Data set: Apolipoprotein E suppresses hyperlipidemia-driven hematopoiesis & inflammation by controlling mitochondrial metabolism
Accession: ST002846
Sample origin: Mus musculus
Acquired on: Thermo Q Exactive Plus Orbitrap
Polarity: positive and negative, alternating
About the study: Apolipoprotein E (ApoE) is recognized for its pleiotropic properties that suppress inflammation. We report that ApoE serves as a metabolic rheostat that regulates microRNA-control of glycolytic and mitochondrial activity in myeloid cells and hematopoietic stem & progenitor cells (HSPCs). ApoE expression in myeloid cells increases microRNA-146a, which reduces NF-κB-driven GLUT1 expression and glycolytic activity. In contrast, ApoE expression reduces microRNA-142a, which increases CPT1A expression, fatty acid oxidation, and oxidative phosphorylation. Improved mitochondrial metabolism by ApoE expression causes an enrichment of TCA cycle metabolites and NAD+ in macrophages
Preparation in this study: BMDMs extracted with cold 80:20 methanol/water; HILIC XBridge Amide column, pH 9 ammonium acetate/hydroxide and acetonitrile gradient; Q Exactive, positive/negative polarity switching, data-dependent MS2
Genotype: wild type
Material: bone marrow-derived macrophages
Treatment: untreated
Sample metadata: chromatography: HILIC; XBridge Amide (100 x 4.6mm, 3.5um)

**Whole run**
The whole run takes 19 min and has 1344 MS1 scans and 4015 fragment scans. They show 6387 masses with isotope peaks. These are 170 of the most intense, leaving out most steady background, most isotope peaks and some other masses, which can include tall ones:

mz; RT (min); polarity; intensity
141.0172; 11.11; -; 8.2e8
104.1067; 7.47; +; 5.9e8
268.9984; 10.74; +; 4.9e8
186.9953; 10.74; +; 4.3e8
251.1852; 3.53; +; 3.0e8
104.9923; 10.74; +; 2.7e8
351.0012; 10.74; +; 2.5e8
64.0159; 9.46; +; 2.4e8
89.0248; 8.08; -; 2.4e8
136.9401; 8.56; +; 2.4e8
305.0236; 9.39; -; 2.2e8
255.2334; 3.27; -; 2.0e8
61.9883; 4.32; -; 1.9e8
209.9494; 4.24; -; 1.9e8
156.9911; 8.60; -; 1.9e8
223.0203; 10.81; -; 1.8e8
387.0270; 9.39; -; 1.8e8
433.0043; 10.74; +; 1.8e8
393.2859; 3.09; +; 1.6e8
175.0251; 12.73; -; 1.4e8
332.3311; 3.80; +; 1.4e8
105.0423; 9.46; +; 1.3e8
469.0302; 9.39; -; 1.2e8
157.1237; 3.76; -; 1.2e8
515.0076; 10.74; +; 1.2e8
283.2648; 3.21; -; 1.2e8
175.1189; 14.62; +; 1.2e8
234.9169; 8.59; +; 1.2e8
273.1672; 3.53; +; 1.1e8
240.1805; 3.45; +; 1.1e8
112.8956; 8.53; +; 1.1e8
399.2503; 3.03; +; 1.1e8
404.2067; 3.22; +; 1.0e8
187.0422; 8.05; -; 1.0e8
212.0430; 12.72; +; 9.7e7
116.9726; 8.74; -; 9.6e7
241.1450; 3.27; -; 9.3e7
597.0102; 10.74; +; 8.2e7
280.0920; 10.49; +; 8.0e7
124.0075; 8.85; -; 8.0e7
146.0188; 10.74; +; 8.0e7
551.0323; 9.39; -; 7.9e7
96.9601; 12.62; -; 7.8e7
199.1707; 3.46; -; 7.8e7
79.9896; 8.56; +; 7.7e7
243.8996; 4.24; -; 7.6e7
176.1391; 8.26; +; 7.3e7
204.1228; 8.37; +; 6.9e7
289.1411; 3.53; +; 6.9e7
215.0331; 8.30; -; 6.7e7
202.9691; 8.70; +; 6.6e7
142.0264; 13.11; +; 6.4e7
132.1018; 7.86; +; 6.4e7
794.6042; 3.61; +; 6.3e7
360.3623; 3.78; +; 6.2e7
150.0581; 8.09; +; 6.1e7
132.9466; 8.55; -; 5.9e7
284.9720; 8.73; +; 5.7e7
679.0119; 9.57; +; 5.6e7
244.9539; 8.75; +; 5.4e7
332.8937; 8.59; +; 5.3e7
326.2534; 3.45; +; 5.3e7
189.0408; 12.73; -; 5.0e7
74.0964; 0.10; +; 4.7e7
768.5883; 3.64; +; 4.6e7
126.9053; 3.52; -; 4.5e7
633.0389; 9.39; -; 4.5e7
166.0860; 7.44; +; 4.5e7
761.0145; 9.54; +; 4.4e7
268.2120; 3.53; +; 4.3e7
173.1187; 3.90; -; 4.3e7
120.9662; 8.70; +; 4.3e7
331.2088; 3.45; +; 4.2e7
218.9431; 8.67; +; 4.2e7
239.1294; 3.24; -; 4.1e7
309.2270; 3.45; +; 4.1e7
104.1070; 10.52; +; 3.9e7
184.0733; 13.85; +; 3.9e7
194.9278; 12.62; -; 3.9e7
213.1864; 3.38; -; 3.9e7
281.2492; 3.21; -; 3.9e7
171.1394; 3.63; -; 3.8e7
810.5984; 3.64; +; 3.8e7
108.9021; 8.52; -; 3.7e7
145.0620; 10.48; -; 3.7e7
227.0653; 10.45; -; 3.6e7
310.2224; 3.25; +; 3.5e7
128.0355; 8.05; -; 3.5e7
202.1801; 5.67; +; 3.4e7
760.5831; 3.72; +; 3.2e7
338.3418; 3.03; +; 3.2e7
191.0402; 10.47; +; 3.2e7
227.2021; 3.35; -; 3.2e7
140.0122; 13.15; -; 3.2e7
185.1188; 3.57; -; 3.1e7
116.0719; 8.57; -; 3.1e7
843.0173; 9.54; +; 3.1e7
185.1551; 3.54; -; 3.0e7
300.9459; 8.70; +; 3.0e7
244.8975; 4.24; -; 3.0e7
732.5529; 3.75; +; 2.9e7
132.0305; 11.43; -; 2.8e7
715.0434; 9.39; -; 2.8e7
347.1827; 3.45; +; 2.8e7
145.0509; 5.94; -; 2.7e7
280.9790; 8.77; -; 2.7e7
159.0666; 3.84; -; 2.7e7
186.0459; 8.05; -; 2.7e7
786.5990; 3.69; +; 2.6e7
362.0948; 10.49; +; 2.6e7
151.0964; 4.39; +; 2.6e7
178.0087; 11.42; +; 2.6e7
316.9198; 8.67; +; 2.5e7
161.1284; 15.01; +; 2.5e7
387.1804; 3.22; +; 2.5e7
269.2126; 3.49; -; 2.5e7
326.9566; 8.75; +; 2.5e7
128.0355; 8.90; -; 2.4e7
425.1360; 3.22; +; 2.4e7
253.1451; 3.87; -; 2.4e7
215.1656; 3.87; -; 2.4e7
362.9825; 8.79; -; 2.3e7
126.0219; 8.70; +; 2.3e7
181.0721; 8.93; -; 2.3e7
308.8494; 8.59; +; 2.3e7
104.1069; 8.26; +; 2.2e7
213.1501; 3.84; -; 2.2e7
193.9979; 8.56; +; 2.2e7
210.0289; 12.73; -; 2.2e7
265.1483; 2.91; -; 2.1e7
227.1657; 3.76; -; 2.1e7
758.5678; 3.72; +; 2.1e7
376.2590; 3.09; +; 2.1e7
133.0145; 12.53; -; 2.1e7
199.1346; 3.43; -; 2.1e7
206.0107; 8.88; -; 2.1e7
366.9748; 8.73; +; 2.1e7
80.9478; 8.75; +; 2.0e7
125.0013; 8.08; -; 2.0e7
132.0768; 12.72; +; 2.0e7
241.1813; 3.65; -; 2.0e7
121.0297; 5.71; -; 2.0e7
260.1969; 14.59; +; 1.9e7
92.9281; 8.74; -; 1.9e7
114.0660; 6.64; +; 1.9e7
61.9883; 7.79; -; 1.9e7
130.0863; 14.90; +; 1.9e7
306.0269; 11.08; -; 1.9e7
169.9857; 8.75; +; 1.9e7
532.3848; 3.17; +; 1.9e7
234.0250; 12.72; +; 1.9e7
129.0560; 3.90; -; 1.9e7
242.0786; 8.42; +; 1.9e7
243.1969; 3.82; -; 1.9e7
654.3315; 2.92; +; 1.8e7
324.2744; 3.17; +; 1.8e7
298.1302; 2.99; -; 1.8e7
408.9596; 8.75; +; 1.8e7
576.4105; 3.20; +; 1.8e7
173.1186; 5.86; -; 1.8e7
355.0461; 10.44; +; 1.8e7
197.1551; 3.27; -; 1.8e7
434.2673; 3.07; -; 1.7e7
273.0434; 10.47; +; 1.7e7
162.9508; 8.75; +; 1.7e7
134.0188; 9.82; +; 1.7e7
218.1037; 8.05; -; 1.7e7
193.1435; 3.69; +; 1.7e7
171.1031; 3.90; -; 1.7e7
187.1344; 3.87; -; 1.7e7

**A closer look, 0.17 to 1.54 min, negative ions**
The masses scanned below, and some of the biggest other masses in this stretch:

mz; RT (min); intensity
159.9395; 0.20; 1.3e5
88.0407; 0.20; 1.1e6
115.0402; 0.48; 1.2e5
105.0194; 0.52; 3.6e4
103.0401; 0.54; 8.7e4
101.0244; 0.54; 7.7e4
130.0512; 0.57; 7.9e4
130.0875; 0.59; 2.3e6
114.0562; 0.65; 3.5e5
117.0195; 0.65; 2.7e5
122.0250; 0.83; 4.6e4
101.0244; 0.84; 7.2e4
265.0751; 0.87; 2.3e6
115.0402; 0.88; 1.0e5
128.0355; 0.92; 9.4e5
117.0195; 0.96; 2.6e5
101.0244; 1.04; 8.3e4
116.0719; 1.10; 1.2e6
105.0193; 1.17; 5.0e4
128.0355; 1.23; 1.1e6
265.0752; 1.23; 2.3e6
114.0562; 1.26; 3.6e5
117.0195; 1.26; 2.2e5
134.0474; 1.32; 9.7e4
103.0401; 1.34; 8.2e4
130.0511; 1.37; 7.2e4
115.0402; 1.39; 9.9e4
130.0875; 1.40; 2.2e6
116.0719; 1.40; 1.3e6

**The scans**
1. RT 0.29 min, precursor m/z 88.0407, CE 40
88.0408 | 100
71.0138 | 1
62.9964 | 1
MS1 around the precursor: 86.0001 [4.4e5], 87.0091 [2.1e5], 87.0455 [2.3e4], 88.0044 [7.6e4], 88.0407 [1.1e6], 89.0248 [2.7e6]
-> Ion formula C3H6NO2-; adduct and structure open. Possibly formed in the source.
Fragment ions:
  m/z 71.0138 C3H3O2- loss of NH3
  m/z 88.0408 C3H6NO2- (precursor)

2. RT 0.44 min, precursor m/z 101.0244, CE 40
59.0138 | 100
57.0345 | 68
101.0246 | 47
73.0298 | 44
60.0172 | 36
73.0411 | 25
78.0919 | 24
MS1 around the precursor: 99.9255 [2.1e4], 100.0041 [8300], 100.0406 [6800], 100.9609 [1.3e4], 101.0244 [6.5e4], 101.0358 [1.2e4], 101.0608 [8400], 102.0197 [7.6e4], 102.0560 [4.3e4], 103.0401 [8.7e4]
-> Ion formula C4H5O3-; adduct and structure open.
Fragment ions:
  m/z 57.0345 C3H5O- loss of CO2
  m/z 59.0138 C2H3O2- loss of C2H2O
  m/z 73.0298 C3H5O2- loss of CO
  m/z 101.0246 C4H5O3- (precursor)

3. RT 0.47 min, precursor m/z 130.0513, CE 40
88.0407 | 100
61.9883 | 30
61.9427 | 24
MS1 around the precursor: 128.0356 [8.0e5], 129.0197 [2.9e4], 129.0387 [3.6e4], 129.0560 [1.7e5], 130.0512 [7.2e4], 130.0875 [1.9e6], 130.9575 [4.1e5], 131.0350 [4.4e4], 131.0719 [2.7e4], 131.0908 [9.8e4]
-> Ion formula C5H8NO3-; adduct and structure open.
Fragment ions:
  m/z 88.0407 C3H6NO2- loss of C2H2O

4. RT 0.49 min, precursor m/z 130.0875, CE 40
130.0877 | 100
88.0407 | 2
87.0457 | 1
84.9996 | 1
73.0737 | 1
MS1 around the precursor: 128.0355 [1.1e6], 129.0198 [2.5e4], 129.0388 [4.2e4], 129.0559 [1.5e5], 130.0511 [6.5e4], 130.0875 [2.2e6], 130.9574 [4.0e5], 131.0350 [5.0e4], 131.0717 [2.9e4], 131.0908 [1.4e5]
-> Ion formula C6H12NO2-; adduct and structure open.
Fragment ions:
  m/z 87.0457 C4H7O2- loss of C2H5N
  m/z 88.0407 C3H6NO2- loss of C3H6
  m/z 130.0877 C6H12NO2- (precursor)

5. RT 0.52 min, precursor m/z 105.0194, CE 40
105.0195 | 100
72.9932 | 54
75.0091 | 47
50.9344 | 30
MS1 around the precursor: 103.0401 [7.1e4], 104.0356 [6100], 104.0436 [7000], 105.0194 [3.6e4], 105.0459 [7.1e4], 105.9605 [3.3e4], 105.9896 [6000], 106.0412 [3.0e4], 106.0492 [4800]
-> Ion formula C3H5O4-; adduct and structure open.
Fragment ions:
  m/z 72.9932 C2HO3- loss of CH4O
  m/z 75.0091 C2H3O3- loss of CH2O
  m/z 105.0195 C3H5O4- (precursor)

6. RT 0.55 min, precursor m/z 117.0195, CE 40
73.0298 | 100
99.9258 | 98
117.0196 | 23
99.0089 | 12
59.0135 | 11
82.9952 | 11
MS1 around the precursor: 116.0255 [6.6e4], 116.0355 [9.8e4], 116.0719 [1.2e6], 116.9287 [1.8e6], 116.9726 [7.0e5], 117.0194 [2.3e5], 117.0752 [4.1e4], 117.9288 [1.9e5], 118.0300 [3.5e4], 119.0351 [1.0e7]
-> Ion formula C4H5O4-; adduct and structure open.
Fragment ions:
  m/z 59.0135 C2H3O2- loss of C2H2O2
  m/z 73.0298 C3H5O2- loss of CO2
  m/z 99.0089 C4H3O3- loss of H2O
  m/z 117.0196 C4H5O4- (precursor)

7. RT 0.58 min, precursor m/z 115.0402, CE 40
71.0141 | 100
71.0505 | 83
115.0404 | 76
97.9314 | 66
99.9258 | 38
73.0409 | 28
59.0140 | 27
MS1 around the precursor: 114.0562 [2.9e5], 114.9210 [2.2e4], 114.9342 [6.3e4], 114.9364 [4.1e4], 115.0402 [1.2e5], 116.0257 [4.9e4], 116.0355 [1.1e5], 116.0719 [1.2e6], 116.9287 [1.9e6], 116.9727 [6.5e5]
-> Ion formula C5H7O3-; adduct and structure open.
Fragment ions:
  m/z 59.0140 C2H3O2- loss of C3H4O
  m/z 71.0141 C3H3O2- loss of C2H4O
  m/z 71.0505 C4H7O- loss of CO2
  m/z 115.0404 C5H7O3- (precursor)

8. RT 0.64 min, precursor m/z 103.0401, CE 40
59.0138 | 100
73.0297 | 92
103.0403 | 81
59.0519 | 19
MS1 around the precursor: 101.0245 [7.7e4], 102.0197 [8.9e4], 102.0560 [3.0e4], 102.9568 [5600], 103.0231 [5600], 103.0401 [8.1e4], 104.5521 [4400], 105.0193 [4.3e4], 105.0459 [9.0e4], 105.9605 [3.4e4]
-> Ion formula C4H7O3-; adduct and structure open.
Fragment ions:
  m/z 59.0138 C2H3O2- loss of C2H4O
  m/z 73.0297 C3H5O2- loss of CH2O
  m/z 103.0403 C4H7O3- (precursor)

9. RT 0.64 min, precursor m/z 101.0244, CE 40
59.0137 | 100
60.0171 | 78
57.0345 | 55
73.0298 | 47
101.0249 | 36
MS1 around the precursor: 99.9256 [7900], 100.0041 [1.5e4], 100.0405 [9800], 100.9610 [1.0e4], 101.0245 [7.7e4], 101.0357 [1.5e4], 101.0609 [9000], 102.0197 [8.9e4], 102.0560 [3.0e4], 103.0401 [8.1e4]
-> Ion formula C4H5O3-; adduct and structure open.
Fragment ions:
  m/z 57.0345 C3H5O- loss of CO2
  m/z 59.0137 C2H3O2- loss of C2H2O
  m/z 73.0298 C3H5O2- loss of CO
  m/z 101.0249 C4H5O3- (precursor)

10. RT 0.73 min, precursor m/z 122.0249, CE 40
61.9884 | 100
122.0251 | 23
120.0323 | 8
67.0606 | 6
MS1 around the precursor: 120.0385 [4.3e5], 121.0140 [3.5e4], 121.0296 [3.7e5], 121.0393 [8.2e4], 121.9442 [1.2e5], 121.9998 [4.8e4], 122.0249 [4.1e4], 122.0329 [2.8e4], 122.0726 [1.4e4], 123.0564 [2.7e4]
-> Ion formula C6H4NO2-; adduct and structure open. A better scan would help confirm this. Some main peaks are unassigned, so the spectrum may be mixed. The spectrum may be mixed.

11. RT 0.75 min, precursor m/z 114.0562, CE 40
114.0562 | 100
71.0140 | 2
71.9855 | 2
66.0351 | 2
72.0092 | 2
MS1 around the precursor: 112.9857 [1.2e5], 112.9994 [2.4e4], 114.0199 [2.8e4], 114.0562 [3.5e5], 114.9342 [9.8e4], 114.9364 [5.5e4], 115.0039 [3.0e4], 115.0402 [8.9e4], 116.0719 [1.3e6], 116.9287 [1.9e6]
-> Likely formula C5H9NO2 ([M-H]-, ion C5H8NO2-).
Fragment ions:
  m/z 66.0351 C4H4N- loss of CH4O2
  m/z 71.0140 C3H3O2- loss of C2H5N
  m/z 72.0092 C2H2NO2- loss of C3H6
  m/z 114.0562 C5H8NO2- (precursor)

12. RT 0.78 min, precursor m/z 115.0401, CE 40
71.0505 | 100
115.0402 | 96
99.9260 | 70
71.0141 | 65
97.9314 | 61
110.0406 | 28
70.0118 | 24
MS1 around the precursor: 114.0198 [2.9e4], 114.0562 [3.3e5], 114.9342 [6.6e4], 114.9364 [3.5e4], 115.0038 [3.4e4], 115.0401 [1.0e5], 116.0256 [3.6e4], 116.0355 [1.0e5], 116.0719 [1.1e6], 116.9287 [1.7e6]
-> Ion formula C5H7O3-; adduct and structure open. The spectrum may be mixed.

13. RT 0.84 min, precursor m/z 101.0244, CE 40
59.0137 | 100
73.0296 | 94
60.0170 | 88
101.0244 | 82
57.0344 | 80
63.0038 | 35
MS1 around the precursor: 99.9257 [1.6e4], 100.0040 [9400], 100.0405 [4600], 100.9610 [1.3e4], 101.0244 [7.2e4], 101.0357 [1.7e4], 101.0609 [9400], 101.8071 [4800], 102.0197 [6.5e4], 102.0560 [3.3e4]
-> Ion formula C4H5O3-; adduct and structure open.
Fragment ions:
  m/z 57.0344 C3H5O- loss of CO2
  m/z 59.0137 C2H3O2- loss of C2H2O
  m/z 73.0296 C3H5O2- loss of CO
  m/z 101.0244 C4H5O3- (precursor)

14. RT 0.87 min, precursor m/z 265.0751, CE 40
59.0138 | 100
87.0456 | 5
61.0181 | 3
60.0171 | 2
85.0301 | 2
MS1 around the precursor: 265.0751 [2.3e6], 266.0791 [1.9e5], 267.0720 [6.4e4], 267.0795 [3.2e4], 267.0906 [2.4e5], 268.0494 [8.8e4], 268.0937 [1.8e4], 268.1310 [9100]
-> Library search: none. Candidate ion formulas, none certain: C10H17O6S- 0.86. Top candidate: [M-H]- of C10H18O6S. Assuming C10H17O6S-: fragment formulas: 87.0456 C4H7O2-, 59.0138 C2H3O2-.

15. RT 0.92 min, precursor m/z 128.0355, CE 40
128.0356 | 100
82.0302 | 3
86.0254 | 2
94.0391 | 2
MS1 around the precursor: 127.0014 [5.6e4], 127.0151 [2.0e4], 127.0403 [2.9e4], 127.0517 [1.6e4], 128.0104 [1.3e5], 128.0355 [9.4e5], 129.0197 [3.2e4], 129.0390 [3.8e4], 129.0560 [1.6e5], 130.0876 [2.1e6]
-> Ion formula C5H6NO3-; adduct and structure open.
Fragment ions:
  m/z 82.0302 C4H4NO- loss of CH2O2
  m/z 86.0254 C3H4NO2- loss of C2H2O
  m/z 128.0356 C5H6NO3- (precursor)

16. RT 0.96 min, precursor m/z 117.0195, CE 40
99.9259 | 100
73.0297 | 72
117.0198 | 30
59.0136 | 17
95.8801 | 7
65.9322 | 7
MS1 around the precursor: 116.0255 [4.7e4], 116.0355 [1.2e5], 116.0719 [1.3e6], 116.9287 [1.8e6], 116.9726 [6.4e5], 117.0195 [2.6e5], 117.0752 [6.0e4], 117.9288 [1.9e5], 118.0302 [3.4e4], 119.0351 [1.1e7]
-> Ion formula C4H5O4-; adduct and structure open. The spectrum may be mixed.

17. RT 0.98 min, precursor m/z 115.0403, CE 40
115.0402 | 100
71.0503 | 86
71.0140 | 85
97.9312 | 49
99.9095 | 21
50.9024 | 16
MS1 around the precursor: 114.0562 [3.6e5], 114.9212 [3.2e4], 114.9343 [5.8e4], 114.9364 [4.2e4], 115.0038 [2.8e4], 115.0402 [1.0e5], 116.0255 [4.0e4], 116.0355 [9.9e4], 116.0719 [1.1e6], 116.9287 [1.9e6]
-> Ion formula C5H7O3-; adduct and structure open.
Fragment ions:
  m/z 71.0140 C3H3O2- loss of C2H4O
  m/z 71.0503 C4H7O- loss of CO2
  m/z 115.0402 C5H7O3- (precursor)

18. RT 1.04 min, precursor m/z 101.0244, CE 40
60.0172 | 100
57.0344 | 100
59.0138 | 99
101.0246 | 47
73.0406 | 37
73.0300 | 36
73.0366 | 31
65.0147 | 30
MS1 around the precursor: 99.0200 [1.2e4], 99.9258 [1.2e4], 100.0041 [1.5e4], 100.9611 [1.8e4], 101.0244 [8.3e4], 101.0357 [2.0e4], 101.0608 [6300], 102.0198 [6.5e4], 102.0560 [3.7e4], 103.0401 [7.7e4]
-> Ion formula C4H5O3-; adduct and structure open. A better scan would help confirm this.
Fragment ions:
  m/z 57.0344 C3H5O- loss of CO2
  m/z 59.0138 C2H3O2- loss of C2H2O
  m/z 73.0300 C3H5O2- loss of CO
  m/z 101.0246 C4H5O3- (precursor)

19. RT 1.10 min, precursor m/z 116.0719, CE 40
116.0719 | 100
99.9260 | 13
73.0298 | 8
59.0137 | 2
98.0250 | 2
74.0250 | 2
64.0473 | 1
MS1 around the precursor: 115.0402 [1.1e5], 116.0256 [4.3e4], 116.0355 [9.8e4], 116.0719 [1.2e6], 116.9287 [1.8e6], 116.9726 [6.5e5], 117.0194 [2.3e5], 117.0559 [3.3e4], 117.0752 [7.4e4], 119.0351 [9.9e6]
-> Ion formula C5H10NO2-; adduct and structure open.

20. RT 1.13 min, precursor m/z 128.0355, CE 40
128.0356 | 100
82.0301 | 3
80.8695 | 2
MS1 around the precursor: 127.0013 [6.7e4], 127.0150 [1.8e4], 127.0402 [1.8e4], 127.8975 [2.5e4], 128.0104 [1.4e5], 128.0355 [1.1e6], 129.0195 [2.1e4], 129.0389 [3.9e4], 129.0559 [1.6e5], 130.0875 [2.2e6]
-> Ion formula C5H6NO3-; adduct and structure open. A better scan would help confirm this.
Fragment ions:
  m/z 82.0301 C4H4NO- loss of CH2O2
  m/z 128.0356 C5H6NO3- (precursor)

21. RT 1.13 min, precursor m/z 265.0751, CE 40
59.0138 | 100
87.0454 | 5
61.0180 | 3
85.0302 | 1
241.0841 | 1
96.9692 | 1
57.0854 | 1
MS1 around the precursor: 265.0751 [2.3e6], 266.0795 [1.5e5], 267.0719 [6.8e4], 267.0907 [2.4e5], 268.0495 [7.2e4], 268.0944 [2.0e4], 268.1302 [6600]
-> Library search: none. Candidate ion formulas, none certain: C10H17O6S- 0.74; C12H14N2O3P- 0.09; C13H14ClN2O2- 0.08. Top candidate: [M-H]- of C10H18O6S. Assuming C10H17O6S-: peaks explained: 87.0454 C4H7O2-, 59.0138 C2H3O2-.

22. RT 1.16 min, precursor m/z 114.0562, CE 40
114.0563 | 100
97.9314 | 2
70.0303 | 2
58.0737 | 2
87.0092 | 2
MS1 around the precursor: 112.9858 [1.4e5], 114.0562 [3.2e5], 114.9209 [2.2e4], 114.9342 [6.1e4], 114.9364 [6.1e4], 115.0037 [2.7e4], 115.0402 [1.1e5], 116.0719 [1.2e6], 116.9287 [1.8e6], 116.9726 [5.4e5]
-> Likely formula C5H9NO2 ([M-H]-, ion C5H8NO2-).

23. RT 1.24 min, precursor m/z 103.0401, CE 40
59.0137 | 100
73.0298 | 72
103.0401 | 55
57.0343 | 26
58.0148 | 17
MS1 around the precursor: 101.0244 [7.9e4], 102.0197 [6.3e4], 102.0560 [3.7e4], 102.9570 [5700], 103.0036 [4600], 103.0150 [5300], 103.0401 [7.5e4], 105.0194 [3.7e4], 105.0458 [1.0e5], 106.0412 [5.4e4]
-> Ion formula C4H7O3-; adduct and structure open.
Fragment ions:
  m/z 57.0343 C3H5O- loss of CH2O2
  m/z 59.0137 C2H3O2- loss of C2H4O
  m/z 73.0298 C3H5O2- loss of CH2O
  m/z 103.0401 C4H7O3- (precursor)

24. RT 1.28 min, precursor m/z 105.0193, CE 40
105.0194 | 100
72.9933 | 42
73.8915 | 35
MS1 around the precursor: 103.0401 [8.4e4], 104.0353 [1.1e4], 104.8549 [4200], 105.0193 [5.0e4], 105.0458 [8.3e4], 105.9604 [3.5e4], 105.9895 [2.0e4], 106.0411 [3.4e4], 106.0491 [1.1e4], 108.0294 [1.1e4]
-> Ion formula C3H5O4-; adduct and structure open. A better scan would help confirm this. The spectrum may be mixed.
Fragment ions:
  m/z 72.9933 C2HO3- loss of CH4O
  m/z 105.0194 C3H5O4- (precursor)

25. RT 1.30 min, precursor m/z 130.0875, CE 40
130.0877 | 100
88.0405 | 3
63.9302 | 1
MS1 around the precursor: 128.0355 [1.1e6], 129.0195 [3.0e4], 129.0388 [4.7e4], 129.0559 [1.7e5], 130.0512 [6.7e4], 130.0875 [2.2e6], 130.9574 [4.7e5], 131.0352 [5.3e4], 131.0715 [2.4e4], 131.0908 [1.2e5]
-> Ion formula C6H12NO2-; adduct and structure open. A better scan would help confirm this.
Fragment ions:
  m/z 88.0405 C3H6NO2- loss of C3H6
  m/z 130.0877 C6H12NO2- (precursor)

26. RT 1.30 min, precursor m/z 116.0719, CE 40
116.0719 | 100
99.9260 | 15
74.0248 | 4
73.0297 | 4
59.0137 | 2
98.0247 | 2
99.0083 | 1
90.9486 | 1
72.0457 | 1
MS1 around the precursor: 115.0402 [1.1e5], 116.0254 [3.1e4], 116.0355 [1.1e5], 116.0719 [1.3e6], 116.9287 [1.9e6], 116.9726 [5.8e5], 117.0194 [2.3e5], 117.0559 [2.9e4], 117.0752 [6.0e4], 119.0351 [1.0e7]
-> Ion formula C5H10NO2-; adduct and structure open.

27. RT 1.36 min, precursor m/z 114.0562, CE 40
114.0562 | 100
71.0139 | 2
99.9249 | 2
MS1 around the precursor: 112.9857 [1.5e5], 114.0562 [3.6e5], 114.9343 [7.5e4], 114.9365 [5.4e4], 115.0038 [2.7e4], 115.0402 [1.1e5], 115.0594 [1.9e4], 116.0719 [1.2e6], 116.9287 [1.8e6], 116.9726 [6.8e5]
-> Likely formula C5H9NO2 ([M-H]-, ion C5H8NO2-).
Fragment ions:
  m/z 71.0139 C3H3O2- loss of C2H5N
  m/z 114.0562 C5H8NO2- (precursor)

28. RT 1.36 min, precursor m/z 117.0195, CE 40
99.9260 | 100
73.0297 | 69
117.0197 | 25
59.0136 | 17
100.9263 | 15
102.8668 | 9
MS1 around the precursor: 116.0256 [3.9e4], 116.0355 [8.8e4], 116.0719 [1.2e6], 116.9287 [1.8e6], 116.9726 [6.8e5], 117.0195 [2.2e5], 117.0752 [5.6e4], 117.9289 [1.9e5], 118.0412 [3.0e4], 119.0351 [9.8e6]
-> Ion formula C4H5O4-; adduct and structure open. The spectrum may be mixed.

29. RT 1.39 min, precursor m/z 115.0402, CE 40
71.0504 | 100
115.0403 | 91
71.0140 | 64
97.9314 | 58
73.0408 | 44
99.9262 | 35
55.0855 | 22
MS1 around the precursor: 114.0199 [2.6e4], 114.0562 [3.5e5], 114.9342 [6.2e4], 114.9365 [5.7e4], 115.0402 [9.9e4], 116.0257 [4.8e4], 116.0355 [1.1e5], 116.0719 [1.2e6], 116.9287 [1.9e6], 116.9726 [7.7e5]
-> Ion formula C5H7O3-; adduct and structure open.
Fragment ions:
  m/z 71.0140 C3H3O2- loss of C2H4O
  m/z 71.0504 C4H7O- loss of CO2
  m/z 115.0403 C5H7O3- (precursor)

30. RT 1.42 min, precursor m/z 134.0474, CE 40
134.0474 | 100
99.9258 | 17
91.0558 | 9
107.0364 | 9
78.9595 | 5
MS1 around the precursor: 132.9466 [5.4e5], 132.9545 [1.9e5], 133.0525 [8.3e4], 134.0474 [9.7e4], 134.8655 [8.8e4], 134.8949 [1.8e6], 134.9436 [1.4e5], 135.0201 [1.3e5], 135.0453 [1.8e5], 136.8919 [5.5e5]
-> Ion formula C5H4N5-; adduct and structure open.

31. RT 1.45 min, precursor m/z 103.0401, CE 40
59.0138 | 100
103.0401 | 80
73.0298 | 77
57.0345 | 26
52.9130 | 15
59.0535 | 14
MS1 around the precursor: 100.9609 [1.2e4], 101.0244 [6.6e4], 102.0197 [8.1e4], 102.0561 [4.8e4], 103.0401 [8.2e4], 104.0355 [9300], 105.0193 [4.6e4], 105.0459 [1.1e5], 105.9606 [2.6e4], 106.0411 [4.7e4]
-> Ion formula C4H7O3-; adduct and structure open.
Fragment ions:
  m/z 57.0345 C3H5O- loss of CH2O2
  m/z 59.0138 C2H3O2- loss of C2H4O
  m/z 73.0298 C3H5O2- loss of CH2O
  m/z 103.0401 C4H7O3- (precursor)

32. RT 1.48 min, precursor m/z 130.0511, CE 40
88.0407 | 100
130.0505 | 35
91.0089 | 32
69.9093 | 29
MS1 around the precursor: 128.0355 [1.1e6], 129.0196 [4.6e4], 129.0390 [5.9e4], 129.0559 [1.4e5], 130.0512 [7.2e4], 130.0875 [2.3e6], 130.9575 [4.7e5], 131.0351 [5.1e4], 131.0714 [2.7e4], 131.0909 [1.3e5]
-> Ion formula C5H8NO3-; adduct and structure open.
Fragment ions:
  m/z 88.0407 C3H6NO2- loss of C2H2O
  m/z 130.0505 C5H8NO3- (precursor)

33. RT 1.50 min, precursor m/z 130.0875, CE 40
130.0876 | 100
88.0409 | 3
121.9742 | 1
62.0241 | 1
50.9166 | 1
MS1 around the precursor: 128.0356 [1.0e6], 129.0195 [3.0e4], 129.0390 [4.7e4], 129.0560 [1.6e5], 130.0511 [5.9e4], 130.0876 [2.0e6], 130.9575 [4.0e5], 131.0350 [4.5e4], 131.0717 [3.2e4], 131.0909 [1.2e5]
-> Ion formula C6H12NO2-; adduct and structure open.
Fragment ions:
  m/z 62.0241 CH4NO2- loss of C5H8
  m/z 88.0409 C3H6NO2- loss of C3H6
  m/z 130.0876 C6H12NO2- (precursor)

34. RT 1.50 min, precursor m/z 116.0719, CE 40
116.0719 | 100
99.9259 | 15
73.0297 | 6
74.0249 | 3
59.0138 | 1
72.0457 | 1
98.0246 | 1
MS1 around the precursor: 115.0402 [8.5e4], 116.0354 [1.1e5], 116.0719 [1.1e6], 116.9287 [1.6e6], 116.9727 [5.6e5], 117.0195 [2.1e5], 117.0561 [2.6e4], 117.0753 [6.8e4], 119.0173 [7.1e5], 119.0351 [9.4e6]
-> Ion formula C5H10NO2-; adduct and structure open.

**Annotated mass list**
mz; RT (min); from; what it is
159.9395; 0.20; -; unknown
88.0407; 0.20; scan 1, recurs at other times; probably C3H6NO2- (perhaps background, or a peak's tail)
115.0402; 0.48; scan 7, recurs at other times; C5H7O3- (perhaps background, or a peak's tail)
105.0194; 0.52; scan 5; C3H5O4-
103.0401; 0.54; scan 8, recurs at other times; C4H7O3- (perhaps background, or a peak's tail)
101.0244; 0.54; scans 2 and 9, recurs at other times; C4H5O3- (perhaps background, or a peak's tail)
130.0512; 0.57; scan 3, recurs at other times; C5H8NO3- (perhaps background, or a peak's tail)
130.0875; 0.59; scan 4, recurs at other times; C6H12NO2- (perhaps background, or a peak's tail)
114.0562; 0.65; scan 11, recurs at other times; probably C5H9NO2 [M-H]- (perhaps background, or a peak's tail)
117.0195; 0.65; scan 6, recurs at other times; C4H5O4- (perhaps background, or a peak's tail)
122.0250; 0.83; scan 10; probably C6H4NO2- (the spectrum may be mixed)
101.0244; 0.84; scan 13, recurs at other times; C4H5O3- (perhaps background, or a peak's tail)
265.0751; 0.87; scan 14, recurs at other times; unknown (perhaps background, or a peak's tail)
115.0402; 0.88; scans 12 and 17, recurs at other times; probably C5H7O3- (the spectrum may be mixed) (perhaps background, or a peak's tail)
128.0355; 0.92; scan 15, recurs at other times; C5H6NO3- (perhaps background, or a peak's tail)
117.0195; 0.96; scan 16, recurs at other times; probably C4H5O4- (the spectrum may be mixed) (perhaps background, or a peak's tail)
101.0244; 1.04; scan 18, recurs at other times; probably C4H5O3- (perhaps background, or a peak's tail)
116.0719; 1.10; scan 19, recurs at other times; probably C5H10NO2- (perhaps background, or a peak's tail)
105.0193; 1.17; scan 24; probably C3H5O4- (the spectrum may be mixed)
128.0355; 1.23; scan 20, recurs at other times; probably C5H6NO3- (perhaps background, or a peak's tail)
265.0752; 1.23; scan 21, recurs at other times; unknown (perhaps background, or a peak's tail)
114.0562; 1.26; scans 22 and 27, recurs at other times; probably C5H9NO2 [M-H]- (perhaps background, or a peak's tail)
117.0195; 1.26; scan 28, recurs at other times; probably C4H5O4- (the spectrum may be mixed) (perhaps background, or a peak's tail)
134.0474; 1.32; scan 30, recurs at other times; probably C5H4N5- (perhaps background, or a peak's tail)
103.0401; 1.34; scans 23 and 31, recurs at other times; C4H7O3- (perhaps background, or a peak's tail)
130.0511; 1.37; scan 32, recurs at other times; C5H8NO3- (perhaps background, or a peak's tail)
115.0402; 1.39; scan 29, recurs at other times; C5H7O3- (perhaps background, or a peak's tail)
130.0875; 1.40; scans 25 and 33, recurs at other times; probably C6H12NO2- (perhaps background, or a peak's tail)
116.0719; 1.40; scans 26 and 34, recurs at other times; probably C5H10NO2- (perhaps background, or a peak's tail)